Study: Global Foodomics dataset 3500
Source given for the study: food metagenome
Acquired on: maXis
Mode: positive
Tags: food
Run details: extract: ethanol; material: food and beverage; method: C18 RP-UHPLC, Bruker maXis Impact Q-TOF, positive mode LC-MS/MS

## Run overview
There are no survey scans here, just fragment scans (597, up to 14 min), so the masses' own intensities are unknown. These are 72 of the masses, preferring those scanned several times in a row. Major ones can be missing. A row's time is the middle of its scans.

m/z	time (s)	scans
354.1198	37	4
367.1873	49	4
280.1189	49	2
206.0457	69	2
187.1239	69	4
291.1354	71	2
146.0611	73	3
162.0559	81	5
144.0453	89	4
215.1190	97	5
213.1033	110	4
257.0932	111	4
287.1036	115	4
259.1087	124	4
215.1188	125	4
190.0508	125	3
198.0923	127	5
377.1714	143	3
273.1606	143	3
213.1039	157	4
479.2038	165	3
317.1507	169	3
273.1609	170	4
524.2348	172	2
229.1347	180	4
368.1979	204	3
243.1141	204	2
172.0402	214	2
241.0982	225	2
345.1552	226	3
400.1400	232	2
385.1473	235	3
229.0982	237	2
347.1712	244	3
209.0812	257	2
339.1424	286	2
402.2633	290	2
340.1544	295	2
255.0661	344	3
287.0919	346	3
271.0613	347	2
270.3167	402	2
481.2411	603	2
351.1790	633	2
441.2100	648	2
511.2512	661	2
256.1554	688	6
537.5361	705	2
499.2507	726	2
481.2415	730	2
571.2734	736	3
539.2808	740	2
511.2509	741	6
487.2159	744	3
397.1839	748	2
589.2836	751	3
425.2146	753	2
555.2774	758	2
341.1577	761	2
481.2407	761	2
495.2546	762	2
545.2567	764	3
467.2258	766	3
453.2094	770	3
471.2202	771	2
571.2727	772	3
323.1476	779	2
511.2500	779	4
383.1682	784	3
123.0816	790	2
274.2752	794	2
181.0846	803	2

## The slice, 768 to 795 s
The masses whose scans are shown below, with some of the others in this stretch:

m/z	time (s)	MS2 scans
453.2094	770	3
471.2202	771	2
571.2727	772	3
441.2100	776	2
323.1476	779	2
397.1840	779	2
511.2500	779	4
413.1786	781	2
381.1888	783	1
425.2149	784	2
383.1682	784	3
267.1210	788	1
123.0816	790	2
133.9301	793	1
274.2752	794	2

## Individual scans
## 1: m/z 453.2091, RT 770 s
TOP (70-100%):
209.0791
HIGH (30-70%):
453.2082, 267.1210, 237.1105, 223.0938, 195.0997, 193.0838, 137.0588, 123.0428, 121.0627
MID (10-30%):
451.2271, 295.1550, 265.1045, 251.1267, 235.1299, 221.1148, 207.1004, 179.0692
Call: Ion C21H34NaO9+, likely [M+Na]+ of C21H34O9; structure open.
Fragment ions:
- 453.2082 C21H34NaO9+ (precursor)
- 267.1210 C12H20NaO5+
- 251.1267 C12H20NaO4+
- 237.1105 C11H18NaO4+
- 221.1148 C11H18NaO3+
- 209.0791 C9H14NaO4+
- 207.1004 C10H16NaO3+
- 195.0997 C9H16NaO3+
- 193.0838 C9H14NaO3+
- 179.0692 C8H12NaO3+
- 137.0588 C6H10NaO2+
- 123.0428 C5H8NaO2+
- 121.0627 C6H10NaO+

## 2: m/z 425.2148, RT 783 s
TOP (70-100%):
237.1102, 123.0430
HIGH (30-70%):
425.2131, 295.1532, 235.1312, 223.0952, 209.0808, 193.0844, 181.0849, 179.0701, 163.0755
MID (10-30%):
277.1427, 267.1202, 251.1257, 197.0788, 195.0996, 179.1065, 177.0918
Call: Ion C20H34NaO8+, likely [M+Na]+ of C20H34O8; structure open.
Fragment ions:
- 425.2131 C20H34NaO8+ (precursor)
- 295.1532 C14H24NaO5+
- 277.1427 C14H22NaO4+
- 251.1257 C12H20NaO4+
- 237.1102 C11H18NaO4+
- 235.1312 C12H20NaO3+
- 223.0952 C10H16NaO4+
- 197.0788 C8H14NaO4+
- 195.0996 C9H16NaO3+
- 193.0844 C9H14NaO3+
- 181.0849 C8H14NaO3+
- 179.1065 C9H16NaO2+
- 179.0701 C8H12NaO3+
- 177.0918 C11H13O2+
- 163.0755 C10H11O2+
- 123.0430 C5H8NaO2+

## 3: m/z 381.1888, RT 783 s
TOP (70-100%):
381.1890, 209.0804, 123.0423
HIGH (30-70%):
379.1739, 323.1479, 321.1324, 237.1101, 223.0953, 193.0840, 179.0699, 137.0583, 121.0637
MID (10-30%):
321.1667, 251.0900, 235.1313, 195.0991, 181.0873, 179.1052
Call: Ion C18H30NaO7+, likely [M+Na]+ of C18H30O7; structure open.
Fragment ions:
- 381.1890 C18H30NaO7+ (precursor)
- 323.1479 C15H24NaO6+ (C3H6O lost)
- 321.1324 C15H22NaO6+ (C3H8O lost)
- 251.0900 C11H16NaO5+
- 237.1101 C11H18NaO4+
- 235.1313 C12H20NaO3+
- 223.0953 C10H16NaO4+
- 209.0804 C9H14NaO4+
- 193.0840 C9H14NaO3+
- 181.0873 C10H13O3+
- 179.1052 C9H16NaO2+
- 179.0699 C8H12NaO3+
- 137.0583 C6H10NaO2+
- 123.0423 C5H8NaO2+
- 121.0637 C6H10NaO+

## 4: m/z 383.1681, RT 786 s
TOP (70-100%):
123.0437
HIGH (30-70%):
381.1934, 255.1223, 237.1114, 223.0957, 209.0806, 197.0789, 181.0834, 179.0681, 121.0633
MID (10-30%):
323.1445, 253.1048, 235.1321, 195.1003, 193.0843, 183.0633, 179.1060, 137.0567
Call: Ion C17H28NaO8+, likely [M+Na]+ of C17H28O8; structure open.
Fragment ions:
- 255.1223 C11H20NaO5+
- 253.1048 C11H18NaO5+
- 237.1114 C11H18NaO4+
- 235.1321 C12H20NaO3+
- 223.0957 C10H16NaO4+
- 209.0806 C9H14NaO4+
- 197.0789 C8H14NaO4+
- 195.1003 C9H16NaO3+
- 193.0843 C9H14NaO3+
- 183.0633 C7H12NaO4+
- 179.1060 C9H16NaO2+
- 179.0681 C8H12NaO3+
- 121.0633 C6H10NaO+

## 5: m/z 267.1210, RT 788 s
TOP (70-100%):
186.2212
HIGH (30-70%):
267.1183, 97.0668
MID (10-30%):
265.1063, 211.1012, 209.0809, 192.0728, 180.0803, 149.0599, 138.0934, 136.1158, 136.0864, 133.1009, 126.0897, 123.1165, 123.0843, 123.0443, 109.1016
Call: Ion formula probably C12H20NaO5+. This spectrum alone may not be enough to confirm it. Some main peaks are unassigned, so the spectrum may be mixed.

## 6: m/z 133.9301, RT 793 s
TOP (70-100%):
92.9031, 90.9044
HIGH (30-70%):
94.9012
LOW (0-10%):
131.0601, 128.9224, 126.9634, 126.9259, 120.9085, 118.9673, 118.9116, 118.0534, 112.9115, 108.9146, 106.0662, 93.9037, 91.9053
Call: Reads as inorganic or metal-containing ion.

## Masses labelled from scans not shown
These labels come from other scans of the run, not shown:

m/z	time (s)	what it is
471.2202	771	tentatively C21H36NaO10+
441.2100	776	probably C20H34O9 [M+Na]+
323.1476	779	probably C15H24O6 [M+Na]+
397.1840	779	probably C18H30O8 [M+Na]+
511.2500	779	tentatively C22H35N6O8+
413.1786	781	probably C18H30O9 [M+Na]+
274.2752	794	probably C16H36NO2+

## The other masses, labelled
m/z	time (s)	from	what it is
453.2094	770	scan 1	probably C21H34O9 [M+Na]+
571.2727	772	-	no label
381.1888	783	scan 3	probably C18H30O7 [M+Na]+
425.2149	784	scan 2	probably C20H34O8 [M+Na]+
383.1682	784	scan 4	probably C17H28O8 [M+Na]+
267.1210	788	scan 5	tentatively C12H20NaO5+ (the spectrum may be mixed)
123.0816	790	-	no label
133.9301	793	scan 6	probably an inorganic or metal-containing ion